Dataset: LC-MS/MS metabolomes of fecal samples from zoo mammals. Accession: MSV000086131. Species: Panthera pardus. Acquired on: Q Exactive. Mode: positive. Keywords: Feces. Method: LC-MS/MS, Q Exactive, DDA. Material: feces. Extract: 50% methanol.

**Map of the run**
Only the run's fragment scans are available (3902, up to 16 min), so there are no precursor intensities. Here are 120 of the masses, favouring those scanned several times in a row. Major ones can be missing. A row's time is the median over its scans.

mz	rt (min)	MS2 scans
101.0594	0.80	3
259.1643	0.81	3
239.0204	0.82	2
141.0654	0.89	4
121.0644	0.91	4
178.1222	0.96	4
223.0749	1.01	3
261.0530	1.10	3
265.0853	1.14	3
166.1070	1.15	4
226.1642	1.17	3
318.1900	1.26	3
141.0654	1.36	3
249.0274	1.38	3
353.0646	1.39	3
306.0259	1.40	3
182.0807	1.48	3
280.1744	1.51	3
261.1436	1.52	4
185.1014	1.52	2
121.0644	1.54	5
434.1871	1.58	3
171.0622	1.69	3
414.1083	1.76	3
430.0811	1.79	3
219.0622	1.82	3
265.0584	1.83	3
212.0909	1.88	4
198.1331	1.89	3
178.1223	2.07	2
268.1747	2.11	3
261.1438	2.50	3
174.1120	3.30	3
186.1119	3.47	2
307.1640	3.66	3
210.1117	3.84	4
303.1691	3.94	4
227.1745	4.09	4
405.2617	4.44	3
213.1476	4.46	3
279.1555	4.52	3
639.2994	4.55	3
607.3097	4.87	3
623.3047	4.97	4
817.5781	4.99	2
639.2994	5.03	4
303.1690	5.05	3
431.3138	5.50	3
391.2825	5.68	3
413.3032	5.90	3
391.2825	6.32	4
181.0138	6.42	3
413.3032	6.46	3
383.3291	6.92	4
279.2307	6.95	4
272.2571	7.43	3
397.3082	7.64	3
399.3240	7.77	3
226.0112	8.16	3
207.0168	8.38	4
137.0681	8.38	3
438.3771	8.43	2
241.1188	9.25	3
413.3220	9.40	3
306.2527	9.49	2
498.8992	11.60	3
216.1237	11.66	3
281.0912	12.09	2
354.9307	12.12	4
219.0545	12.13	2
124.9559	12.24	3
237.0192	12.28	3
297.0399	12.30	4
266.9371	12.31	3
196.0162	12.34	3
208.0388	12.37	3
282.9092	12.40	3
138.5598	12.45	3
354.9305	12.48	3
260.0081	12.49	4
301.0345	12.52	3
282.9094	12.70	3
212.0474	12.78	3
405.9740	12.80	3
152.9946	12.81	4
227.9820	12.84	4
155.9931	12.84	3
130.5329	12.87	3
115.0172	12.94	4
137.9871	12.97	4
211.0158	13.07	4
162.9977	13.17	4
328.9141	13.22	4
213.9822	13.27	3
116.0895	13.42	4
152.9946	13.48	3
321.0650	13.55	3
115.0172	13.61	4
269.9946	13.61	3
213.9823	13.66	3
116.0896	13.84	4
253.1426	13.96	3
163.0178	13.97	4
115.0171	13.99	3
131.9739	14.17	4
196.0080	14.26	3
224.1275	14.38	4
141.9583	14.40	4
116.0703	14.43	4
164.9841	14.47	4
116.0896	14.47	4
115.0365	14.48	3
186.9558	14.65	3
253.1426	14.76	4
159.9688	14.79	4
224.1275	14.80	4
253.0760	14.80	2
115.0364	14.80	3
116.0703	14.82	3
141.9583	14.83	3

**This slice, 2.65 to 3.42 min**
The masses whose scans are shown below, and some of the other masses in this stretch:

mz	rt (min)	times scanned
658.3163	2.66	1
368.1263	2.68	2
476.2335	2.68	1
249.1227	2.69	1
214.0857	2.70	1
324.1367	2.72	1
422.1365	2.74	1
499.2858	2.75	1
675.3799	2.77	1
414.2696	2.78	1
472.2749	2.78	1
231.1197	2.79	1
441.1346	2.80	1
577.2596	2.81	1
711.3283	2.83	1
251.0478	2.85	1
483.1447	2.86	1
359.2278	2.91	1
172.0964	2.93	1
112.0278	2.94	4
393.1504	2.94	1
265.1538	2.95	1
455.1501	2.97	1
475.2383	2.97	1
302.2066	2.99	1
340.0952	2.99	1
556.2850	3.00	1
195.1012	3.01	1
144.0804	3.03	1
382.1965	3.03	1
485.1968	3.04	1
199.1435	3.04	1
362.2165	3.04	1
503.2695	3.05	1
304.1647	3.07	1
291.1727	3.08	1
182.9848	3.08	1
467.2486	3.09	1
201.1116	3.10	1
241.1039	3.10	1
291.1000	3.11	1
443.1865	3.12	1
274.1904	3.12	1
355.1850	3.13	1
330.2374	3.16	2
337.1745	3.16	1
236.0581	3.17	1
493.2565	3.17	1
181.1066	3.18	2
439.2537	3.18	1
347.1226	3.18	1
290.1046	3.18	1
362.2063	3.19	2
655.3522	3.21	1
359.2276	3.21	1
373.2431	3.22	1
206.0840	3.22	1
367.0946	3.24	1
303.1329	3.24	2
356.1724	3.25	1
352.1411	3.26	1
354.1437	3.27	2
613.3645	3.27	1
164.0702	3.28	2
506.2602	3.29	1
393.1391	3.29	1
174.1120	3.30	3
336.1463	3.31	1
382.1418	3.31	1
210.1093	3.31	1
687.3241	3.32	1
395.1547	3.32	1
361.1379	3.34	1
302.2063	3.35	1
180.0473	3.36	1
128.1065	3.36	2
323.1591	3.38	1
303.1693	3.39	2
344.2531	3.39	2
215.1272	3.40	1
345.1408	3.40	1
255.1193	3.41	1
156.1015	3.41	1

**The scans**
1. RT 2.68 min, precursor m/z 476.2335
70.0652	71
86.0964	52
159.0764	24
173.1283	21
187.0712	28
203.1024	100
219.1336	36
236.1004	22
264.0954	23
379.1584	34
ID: Ion C19H34N5O9+, likely [M+H]+ of C19H33N5O9; structure open. This scan alone may not settle the call.
Fragment ions: 70.0652 = C4H8N+; 86.0964 = C5H12N+; 159.0764 = C6H11N2O3+; 173.1283 = C8H17N2O2+; 187.0712 = C7H11N2O4+; 203.1024 = C8H15N2O4+; 219.1336 = C9H19N2O4+; 379.1584 = C14H25N3O9+•

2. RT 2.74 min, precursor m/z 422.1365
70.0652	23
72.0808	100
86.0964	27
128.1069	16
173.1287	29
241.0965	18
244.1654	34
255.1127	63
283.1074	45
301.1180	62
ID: Best ion formula, uncertain: C19H24N3O6S+.
Fragment ions: 70.0652 = C4H8N+; 72.0808 = C4H10N+; 86.0964 = C5H12N+; 128.1069 = C7H14NO+; 173.1287 = C8H17N2O2+; 241.0965 = C14H13N2O2+; 255.1127 = C15H15N2O2+; 283.1074 = C16H15N2O3+; 301.1180 = C16H17N2O4+

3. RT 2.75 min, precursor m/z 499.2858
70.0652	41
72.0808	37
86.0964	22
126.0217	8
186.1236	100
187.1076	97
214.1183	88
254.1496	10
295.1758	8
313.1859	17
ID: Best ion formula, uncertain: C22H39N6O7+. This scan alone may not settle the call.
Fragment ions: 70.0652 = C4H8N+; 72.0808 = C4H10N+; 86.0964 = C5H12N+; 186.1236 = C8H16N3O2+; 187.1076 = C8H15N2O3+; 214.1183 = C9H16N3O3+; 254.1496 = C12H20N3O3+; 313.1859 = C14H25N4O4+

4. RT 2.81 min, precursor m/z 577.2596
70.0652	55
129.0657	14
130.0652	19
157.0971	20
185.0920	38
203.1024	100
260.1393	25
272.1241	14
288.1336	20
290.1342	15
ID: Best ion formula, uncertain: C26H37N6O9+.
Fragment ions: 70.0652 = C4H8N+; 129.0657 = C5H9N2O2+; 130.0652 = C9H8N+; 157.0971 = C7H13N2O2+; 185.0920 = C8H13N2O3+; 203.1024 = C8H15N2O4+; 260.1393 = C14H18N3O2+; 272.1241 = C11H18N3O5+; 288.1336 = C15H18N3O3+; 290.1342 = C11H20N3O6+
Candidates for C26H36N6O9 [M+H]+, with the chance of each: CC(O)C(NC(=O)C(N)Cc1c[nH]c2ccccc12)C(=O)N1CCCC1C(=O)NC(CO)C(=O)NC(CO)C(=O)O (in silico) (12%); something else (88%)

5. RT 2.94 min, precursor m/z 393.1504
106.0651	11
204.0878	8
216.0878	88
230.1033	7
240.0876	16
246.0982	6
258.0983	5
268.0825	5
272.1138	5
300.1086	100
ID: [M+H]+ of C16H20N6O6; best candidate, uncertain: COC(=O)NC(C(=O)OC)C(O)Cc1c(C)nc2n(C)c3nc[nH]c3c(=O)n12. Likely class: Carboxylic acids and derivatives.
Fragment ions: 106.0651 = C7H8N+; 204.0878 = C9H10N5O+; 216.0878 = C10H10N5O+; 230.1033 = C11H12N5O+; 240.0876 = C12H10N5O+; 246.0982 = C11H12N5O2+; 258.0983 = C12H12N5O2+; 268.0825 = C13H10N5O2+; 272.1138 = C13H14N5O2+; 300.1086 = C14H14N5O3+ (loss of C2H7NO3)
Candidates for C16H20N6O6 [M+H]+, with the chance of each: COC(=O)NC(C(=O)OC)C(O)Cc1c(C)nc2n(C)c3nc[nH]c3c(=O)n12 (66%); COC(=O)NC(CC(O)c1c(C)nc2n(C)c3nc[nH]c3c(=O)n12)C(=O)OC (in silico) (3%); something else (31%)

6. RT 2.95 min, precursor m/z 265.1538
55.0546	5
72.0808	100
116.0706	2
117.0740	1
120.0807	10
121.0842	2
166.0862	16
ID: Likely Valylphenylalanine, CC(C)C(N)C(=O)NC(Cc1ccccc1)C(=O)O or a close isomer (C14H20N2O3, [M+H]+). Likely class: Carboxylic acids and derivatives.
Fragment ions: 55.0546 = C4H7+; 72.0808 = C4H10N+; 120.0807 = C8H10N+; 166.0862 = C9H12NO2+ (loss of C5H9NO)

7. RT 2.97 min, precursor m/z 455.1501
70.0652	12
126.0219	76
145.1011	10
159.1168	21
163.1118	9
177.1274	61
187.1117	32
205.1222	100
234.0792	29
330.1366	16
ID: Ranked ion formulas (unconfirmed): C17H31N2O8S2+, score 0.14. By mass alone: 163.1118 C11H15O+, 159.1168 C12H15+, 145.1011 C11H13+, 70.0652 C4H8N+.

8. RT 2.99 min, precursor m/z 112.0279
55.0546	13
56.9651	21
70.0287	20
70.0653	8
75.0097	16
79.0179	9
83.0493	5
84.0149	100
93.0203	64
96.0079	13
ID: By mass alone: 96.0079 C4H2NO2+, 70.0287 C3H4NO+.

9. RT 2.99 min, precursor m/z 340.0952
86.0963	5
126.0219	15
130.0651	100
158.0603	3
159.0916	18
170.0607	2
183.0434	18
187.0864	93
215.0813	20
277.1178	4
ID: Ranked ion formulas (unconfirmed): C14H18N3O5S+, score 0.86. The first would be C14H17N3O5S as [M+H]+. If C14H18N3O5S+: assigned product ions: 215.0813 C12H11N2O2+, 187.0864 C11H11N2O+, 159.0916 C10H11N2+, 130.0651 C9H8N+, 126.0219 C2H8NO3S+, 86.0963 C5H12N+.

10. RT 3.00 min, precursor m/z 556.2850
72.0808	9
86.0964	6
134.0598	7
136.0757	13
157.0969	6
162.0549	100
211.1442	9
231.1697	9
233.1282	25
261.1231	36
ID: Ranked ion formulas (unconfirmed): C26H42N3O10+, score 0.09. By mass alone: 157.0969 C7H13N2O2+, 136.0757 C8H10NO+, 86.0964 C5H12N+, 72.0808 C4H10N+.

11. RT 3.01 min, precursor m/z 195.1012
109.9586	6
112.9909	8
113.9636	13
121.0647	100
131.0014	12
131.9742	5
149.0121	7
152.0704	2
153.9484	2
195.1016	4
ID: Ranked ion formulas (unconfirmed): C11H15O3+, score 0.20. By mass alone: 121.0647 C8H9O+.

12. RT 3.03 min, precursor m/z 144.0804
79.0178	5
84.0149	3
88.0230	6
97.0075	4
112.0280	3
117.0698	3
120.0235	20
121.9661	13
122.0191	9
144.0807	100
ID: Best ion formula, uncertain: C10H10N+. May be an in-source fragment.

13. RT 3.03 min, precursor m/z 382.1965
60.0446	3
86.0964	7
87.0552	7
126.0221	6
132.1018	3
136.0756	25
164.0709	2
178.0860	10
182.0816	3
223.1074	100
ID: [M+H]+ of C18H27N3O6; a weak lead is Ser-Tyr-Ile, CCC(C)C(NC(=O)C(Cc1ccc(O)cc1)NC(=O)C(N)CO)C(=O)O or something close to it. Likely class: Polypeptides.
Fragment ions: 86.0964 = C5H12N+; 87.0552 = C3H7N2O+; 136.0756 = C8H10NO+; 178.0860 = C10H12NO2+; 223.1074 = C11H15N2O3+
Candidates for C18H27N3O6 [M+H]+, with the chance of each: Ser-Tyr-Ile, CCC(C)C(NC(=O)C(Cc1ccc(O)cc1)NC(=O)C(N)CO)C(=O)O (18%); Ser-Tyr-Leu, CC(C)CC(NC(=O)C(Cc1ccc(O)cc1)NC(=O)C(N)CO)C(=O)O (13%); something else (69%)

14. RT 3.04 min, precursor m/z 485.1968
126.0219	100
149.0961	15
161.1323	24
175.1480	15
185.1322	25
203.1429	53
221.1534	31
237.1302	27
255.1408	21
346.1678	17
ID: By mass alone: 161.1323 C12H17+, 149.0961 C10H13O+.

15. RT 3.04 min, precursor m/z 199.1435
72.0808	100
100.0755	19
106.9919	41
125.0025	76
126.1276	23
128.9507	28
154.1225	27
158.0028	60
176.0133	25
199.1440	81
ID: Best ion formula, uncertain: C10H19N2O2+.

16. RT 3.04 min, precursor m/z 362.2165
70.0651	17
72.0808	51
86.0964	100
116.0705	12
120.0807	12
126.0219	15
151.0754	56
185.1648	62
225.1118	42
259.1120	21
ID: Ion C17H32NO7+, likely [M+H]+ of C17H31NO7; structure open. This scan alone may not settle the call.
Fragment ions: 70.0651 = C4H8N+; 72.0808 = C4H10N+; 86.0964 = C5H12N+; 116.0705 = C5H10NO2+; 120.0807 = C8H10N+; 151.0754 = C9H11O2+

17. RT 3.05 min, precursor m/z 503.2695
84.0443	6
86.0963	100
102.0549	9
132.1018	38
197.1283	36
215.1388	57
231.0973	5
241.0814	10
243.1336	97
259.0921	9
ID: [M+H]+ of C22H38N4O9; a weak lead is CC(C)CC(N)C(=O)NC(CCC(=O)O)C(=O)NC(CCC(=O)O)C(=O)NC(CC(C)C)C(=O)O or something close to it.
Fragment ions: 84.0443 = C4H6NO+; 86.0963 = C5H12N+; 102.0549 = C4H8NO2+; 132.1018 = C6H14NO2+; 197.1283 = C10H17N2O2+; 215.1388 = C10H19N2O3+; 231.0973 = C9H15N2O5+; 241.0814 = C10H13N2O5+; 243.1336 = C11H19N2O4+; 259.0921 = C10H15N2O6+
Candidates for C22H38N4O9 [M+H]+, with the chance of each: CC(C)CC(N)C(=O)NC(CCC(=O)O)C(=O)NC(CCC(=O)O)C(=O)NC(CC(C)C)C(=O)O (34%); something else (66%)

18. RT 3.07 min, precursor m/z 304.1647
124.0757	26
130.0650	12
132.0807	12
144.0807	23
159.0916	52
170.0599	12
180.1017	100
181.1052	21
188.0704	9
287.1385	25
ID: Ion C16H22N3O3+, likely [M+H]+ of C16H21N3O3; structure open. Likely class: Carboxylic acids and derivatives.
Fragment ions: 124.0757 = C7H10NO+; 130.0650 = C9H8N+; 132.0807 = C9H10N+; 144.0807 = C10H10N+; 159.0916 = C10H11N2+; 170.0599 = C11H8NO+; 180.1017 = C10H14NO2+; 188.0704 = C11H10NO2+; 287.1385 = C16H19N2O3+ (loss of NH3)
Candidates for C16H21N3O3 [M+H]+, with the chance of each: tryptophylvaline, CC(C)C(NC(=O)C(N)Cc1c[nH]c2ccccc12)C(=O)O (16%); Val-trp, CC(C)C(N)C(=O)NC(Cc1c[nH]c2ccccc12)C(=O)O (13%); something else (71%)

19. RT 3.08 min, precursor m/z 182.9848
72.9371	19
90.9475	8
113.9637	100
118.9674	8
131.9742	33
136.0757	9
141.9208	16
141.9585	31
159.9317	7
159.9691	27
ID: Likely inorganic or metal-containing ion.

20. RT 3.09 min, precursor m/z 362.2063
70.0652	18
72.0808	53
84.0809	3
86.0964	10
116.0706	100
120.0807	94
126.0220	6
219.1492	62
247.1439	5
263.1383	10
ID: Ion C19H28N3O4+, likely [M+H]+ of C19H27N3O4; structure open.
Fragment ions: 70.0652 = C4H8N+; 72.0808 = C4H10N+; 86.0964 = C5H12N+; 116.0706 = C5H10NO2+; 120.0807 = C8H10N+; 219.1492 = C13H19N2O+; 247.1439 = C14H19N2O2+; 263.1383 = C14H19N2O3+ (loss of C5H9NO)
Candidates for C19H27N3O4 [M+H]+, with the chance of each: Val-Phe-Pro, CC(C)C(N)C(=O)NC(Cc1ccccc1)C(=O)N1CCCC1C(=O)O (43%); something else (57%)

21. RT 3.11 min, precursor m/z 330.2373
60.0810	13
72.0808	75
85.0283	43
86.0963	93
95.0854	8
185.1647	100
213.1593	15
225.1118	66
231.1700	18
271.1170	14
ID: Ion C16H32N3O4+, likely [M+H]+ of C16H31N3O4; structure open.
Fragment ions: 60.0810 = C3H10N+; 72.0808 = C4H10N+; 85.0283 = C4H5O2+; 86.0963 = C5H12N+; 95.0854 = C7H11+; 185.1647 = C10H21N2O+; 213.1593 = C11H21N2O2+; 231.1700 = C11H23N2O3+ (loss of C5H9NO)
Candidates for C16H31N3O4 [M+H]+, with the chance of each: Leu-Val-Val, CC(C)CC(N)C(=O)NC(C(=O)NC(C(=O)O)C(C)C)C(C)C (11%); Ile-Val-Val, CCC(C)C(N)C(=O)NC(C(=O)NC(C(=O)O)C(C)C)C(C)C (5%); Val-Ile-Val, CCC(C)C(NC(=O)C(N)C(C)C)C(=O)NC(C(=O)O)C(C)C (5%); Val-Leu-Val, CC(C)CC(NC(=O)C(N)C(C)C)C(=O)NC(C(=O)O)C(C)C (3%); something else (76%)

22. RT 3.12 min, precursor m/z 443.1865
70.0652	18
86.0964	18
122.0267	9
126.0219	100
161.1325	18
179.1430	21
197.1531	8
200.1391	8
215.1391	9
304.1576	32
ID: Ranked ion formulas (unconfirmed): C17H35N2O7S2+, score 0.09. By mass alone: 161.1325 C12H17+, 86.0964 C5H12N+, 70.0652 C4H8N+. Commonly read as 86.0964 (leucine or isoleucine immonium), 70.0652 (proline immonium), though other structures fit.

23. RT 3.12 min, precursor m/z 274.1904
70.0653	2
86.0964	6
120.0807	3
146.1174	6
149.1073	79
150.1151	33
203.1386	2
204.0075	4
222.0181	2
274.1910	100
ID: Ranked ion formulas (unconfirmed): C16H24N3O+, score 0.71. The first would be C16H23N3O as [M+H]+. If C16H24N3O+: assigned ions: 149.1073 C9H13N2+, 120.0807 C8H10N+, 86.0964 C5H12N+.

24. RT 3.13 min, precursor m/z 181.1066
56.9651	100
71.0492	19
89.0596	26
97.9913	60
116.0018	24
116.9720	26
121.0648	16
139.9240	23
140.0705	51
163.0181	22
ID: Ion C7H17O5+, likely [M+H]+ of C7H16O5; structure open. Much of the strong signal is not assigned to this ion.

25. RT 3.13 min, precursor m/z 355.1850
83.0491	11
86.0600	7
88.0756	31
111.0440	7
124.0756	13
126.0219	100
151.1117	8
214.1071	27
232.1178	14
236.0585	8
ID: Ion C17H27N2O6+, likely [M+H]+ of C17H26N2O6; structure open. This scan alone may not settle the call.
Fragment ions: 83.0491 = C5H7O+; 86.0600 = C4H8NO+; 88.0756 = C4H10NO+; 111.0440 = C6H7O2+; 124.0756 = C7H10NO+; 151.1117 = C10H15O+; 214.1071 = C10H16NO4+; 232.1178 = C10H18NO5+

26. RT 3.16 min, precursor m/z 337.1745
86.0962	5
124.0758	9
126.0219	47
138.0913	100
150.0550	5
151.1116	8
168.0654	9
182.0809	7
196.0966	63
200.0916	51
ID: Best ion formula, uncertain: C17H25N2O5+. Another ion of the same compound would help confirm this.
Fragment ions: 86.0962 = C5H12N+; 124.0758 = C7H10NO+; 138.0913 = C8H12NO+; 150.0550 = C8H8NO2+; 151.1116 = C10H15O+; 168.0654 = C8H10NO3+; 182.0809 = C9H12NO3+; 196.0966 = C10H14NO3+; 200.0916 = C9H14NO4+

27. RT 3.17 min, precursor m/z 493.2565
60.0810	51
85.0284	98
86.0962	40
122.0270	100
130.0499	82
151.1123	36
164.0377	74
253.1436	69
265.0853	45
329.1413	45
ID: By mass alone: 151.1123 C10H15O+, 130.0499 C5H8NO3+, 86.0962 C5H12N+, 85.0284 C4H5O2+, 60.0810 C3H10N+. Commonly read as 86.0962 (leucine or isoleucine immonium), 85.0284 (the acylcarnitine marker), though other structures fit.

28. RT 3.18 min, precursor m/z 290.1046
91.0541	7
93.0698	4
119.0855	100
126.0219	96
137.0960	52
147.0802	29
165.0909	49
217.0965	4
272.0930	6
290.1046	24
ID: A weak lead: FA 10:3;O amide of taurine, C12H19NO5S, [M+H]+.
Fragment ions: 91.0541 = C7H7+; 93.0698 = C7H9+; 119.0855 = C9H11+; 126.0219 = C2H8NO3S+; 137.0960 = C9H13O+; 147.0802 = C10H11O+; 165.0909 = C10H13O2+; 290.1046 = C12H20NO5S+ (precursor)

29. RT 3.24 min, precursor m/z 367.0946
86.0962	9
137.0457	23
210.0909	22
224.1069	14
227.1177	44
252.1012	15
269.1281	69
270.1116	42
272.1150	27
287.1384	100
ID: Ranked ion formulas (unconfirmed): C16H19N2O6S+, score 0.80. The first would be C16H18N2O6S as [M+H]+. If C16H19N2O6S+: fragment formulas: 287.1384 C16H19N2O3+, 270.1116 C16H16NO3+, 269.1281 C16H17N2O2+, 227.1177 C14H15N2O+, 224.1069 C15H14NO+, 210.0909 C14H12NO+, 86.0962 C5H12N+. Mass differences fit SO3 to 287.1384.

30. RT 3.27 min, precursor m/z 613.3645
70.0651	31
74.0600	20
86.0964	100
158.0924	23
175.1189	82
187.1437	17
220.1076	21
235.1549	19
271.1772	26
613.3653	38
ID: Ion C27H49N8O8+, likely [M+H]+ of C27H48N8O8; structure open.
Fragment ions: 70.0651 = C4H8N+; 74.0600 = C3H8NO+; 86.0964 = C5H12N+; 158.0924 = C6H12N3O2+; 175.1189 = C6H15N4O2+; 187.1437 = C9H19N2O2+; 220.1076 = C11H14N3O2+; 235.1549 = C12H19N4O+; 271.1772 = C12H23N4O3+; 613.3653 = C27H49N8O8+ (precursor)

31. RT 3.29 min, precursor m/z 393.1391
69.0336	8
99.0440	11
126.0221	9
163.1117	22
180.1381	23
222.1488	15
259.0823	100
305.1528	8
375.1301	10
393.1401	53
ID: Ion C17H21N4O7+, likely [M+H]+ of C17H20N4O7; structure open.
Fragment ions: 69.0336 = C4H5O+; 99.0440 = C5H7O2+; 163.1117 = C11H15O+; 180.1381 = C11H18NO+; 259.0823 = C12H11N4O3+; 375.1301 = C17H19N4O6+ (loss of H2O); 393.1401 = C17H21N4O7+ (precursor)
Candidates for C17H20N4O7 [M+H]+, with the chance of each: Cc1cc2nc3c(=O)[nH]c(=O)nc-3n(CC(O)C(O)C(O)CO)c2cc1CO (23%); COc1cc2c(cc1C)nc1c(=O)[nH]c(=O)nc-1n2CC(O)C(O)C(O)CO (9%); Riboflavol, Cc1cc2nc3c(=O)n(O)c(=O)nc-3n(CC(O)C(O)C(O)CO)c2cc1C (7%); something else (61%)

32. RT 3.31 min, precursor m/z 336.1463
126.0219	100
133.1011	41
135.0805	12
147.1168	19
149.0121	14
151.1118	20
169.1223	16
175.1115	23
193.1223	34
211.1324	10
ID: Best ion formula, uncertain: C14H26NO6S+.
Fragment ions: 126.0219 = C2H8NO3S+; 133.1011 = C10H13+; 135.0805 = C9H11O+; 147.1168 = C11H15+; 151.1118 = C10H15O+; 169.1223 = C10H17O2+; 175.1115 = C12H15O+; 193.1223 = C12H17O2+; 211.1324 = C12H19O3+

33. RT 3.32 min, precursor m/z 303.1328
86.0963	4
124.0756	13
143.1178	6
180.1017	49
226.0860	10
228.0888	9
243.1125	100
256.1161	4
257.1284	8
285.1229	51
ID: Ion C16H19N2O4+, likely [M+H]+ of C16H18N2O4; structure open.
Fragment ions: 124.0756 = C7H10NO+; 180.1017 = C10H14NO2+; 226.0860 = C14H12NO2+ (loss of C2H7NO2); 243.1125 = C14H15N2O2+ (loss of C2H4O2); 257.1284 = C15H17N2O2+ (loss of CH2O2); 285.1229 = C16H17N2O3+ (loss of H2O)
Candidates for C16H18N2O4 [M+H]+, with the chance of each: C=CC1=C(C)C(=O)NC1=CC1=C(C)C(CCC(=O)O)C(=O)N1 (11%); C=CC1=C(C)C(=CC2=C(C)C(CCC(=O)O)C(=O)N2)NC1=O (7%); something else (82%)

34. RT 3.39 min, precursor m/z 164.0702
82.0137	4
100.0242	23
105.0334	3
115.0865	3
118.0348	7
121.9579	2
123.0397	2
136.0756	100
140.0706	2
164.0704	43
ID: Ion formula C9H10NO2+; adduct and structure open. Another ion of the same compound would help confirm this.
Fragment ions: 136.0756 = C8H10NO+ (loss of CO); 164.0704 = C9H10NO2+ (precursor)

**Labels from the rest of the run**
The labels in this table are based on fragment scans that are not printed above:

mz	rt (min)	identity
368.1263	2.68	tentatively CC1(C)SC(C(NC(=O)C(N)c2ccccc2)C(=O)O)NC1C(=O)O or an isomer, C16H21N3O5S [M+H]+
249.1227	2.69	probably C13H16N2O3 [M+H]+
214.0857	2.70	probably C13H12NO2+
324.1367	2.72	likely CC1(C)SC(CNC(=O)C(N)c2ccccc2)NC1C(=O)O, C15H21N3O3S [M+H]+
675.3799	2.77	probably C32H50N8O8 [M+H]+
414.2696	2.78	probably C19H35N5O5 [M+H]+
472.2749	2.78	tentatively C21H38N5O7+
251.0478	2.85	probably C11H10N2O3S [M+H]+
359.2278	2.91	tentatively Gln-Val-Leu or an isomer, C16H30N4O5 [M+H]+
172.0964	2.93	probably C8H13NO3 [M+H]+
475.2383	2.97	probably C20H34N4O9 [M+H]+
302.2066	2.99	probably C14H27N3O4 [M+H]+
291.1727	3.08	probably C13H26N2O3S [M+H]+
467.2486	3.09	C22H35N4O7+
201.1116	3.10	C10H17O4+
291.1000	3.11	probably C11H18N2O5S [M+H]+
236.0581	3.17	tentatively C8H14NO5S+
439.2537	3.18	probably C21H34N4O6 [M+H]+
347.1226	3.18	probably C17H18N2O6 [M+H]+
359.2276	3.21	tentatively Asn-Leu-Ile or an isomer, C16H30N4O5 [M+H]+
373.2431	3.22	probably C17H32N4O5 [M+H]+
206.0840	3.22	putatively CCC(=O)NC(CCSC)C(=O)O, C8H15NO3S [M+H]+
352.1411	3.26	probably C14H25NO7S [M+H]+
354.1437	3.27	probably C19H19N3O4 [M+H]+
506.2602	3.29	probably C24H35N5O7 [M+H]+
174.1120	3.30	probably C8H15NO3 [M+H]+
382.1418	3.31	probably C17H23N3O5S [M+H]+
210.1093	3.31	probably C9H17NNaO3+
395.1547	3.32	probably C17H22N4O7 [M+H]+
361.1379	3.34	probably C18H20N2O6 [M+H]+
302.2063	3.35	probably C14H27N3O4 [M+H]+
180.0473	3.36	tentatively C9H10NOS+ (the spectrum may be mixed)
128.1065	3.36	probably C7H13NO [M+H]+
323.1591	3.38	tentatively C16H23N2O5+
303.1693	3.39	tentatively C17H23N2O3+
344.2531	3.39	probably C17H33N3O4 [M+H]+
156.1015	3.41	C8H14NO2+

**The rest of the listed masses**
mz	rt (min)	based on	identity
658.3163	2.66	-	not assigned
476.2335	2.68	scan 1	probably C19H33N5O9 [M+H]+
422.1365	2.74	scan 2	tentatively C19H24N3O6S+
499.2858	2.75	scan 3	tentatively C22H39N6O7+
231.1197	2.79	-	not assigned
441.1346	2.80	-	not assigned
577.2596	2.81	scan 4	tentatively C26H37N6O9+
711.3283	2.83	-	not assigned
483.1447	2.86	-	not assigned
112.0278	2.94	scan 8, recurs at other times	not assigned (perhaps background, or a peak's tail)
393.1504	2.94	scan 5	tentatively COC(=O)NC(C(=O)OC)C(O)Cc1c(C)nc2n(C)c3nc[nH]c3c(=O)n12, C16H20N6O6 [M+H]+
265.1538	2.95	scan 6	likely Valylphenylalanine or an isomer, C14H20N2O3 [M+H]+
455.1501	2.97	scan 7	not assigned
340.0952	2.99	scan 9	not assigned
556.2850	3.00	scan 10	not assigned
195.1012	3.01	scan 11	not assigned
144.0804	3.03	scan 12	tentatively C10H10N+
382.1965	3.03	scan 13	tentatively Ser-Tyr-Ile or an isomer, C18H27N3O6 [M+H]+
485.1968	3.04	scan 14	not assigned
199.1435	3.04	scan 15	tentatively C10H19N2O2+
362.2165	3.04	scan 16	probably C17H31NO7 [M+H]+
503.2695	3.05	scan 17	tentatively CC(C)CC(N)C(=O)NC(CCC(=O)O)C(=O)NC(CCC(=O)O)C(=O)NC(CC(C)C)C(=O)O or an isomer, C22H38N4O9 [M+H]+
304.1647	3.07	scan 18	probably C16H21N3O3 [M+H]+
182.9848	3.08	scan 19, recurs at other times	probably an inorganic or metal-containing ion (perhaps background, or a peak's tail)
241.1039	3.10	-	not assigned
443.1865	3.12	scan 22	not assigned
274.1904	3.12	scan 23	not assigned
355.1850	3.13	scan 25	probably C17H26N2O6 [M+H]+
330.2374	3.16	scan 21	probably C16H31N3O4 [M+H]+
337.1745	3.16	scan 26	tentatively C17H25N2O5+
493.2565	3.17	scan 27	not assigned
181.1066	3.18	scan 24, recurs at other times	probably C7H16O5 [M+H]+ (the spectrum may be mixed) (perhaps background, or a peak's tail)
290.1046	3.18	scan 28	tentatively FA 10:3;O amide of taurine, C12H19NO5S [M+H]+
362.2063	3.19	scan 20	probably C19H27N3O4 [M+H]+
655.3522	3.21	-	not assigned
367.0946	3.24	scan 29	not assigned
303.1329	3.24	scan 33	probably C16H18N2O4 [M+H]+
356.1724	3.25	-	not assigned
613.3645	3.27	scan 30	probably C27H48N8O8 [M+H]+
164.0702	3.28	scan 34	probably C9H10NO2+
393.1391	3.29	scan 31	probably C17H20N4O7 [M+H]+
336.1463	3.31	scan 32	tentatively C14H26NO6S+
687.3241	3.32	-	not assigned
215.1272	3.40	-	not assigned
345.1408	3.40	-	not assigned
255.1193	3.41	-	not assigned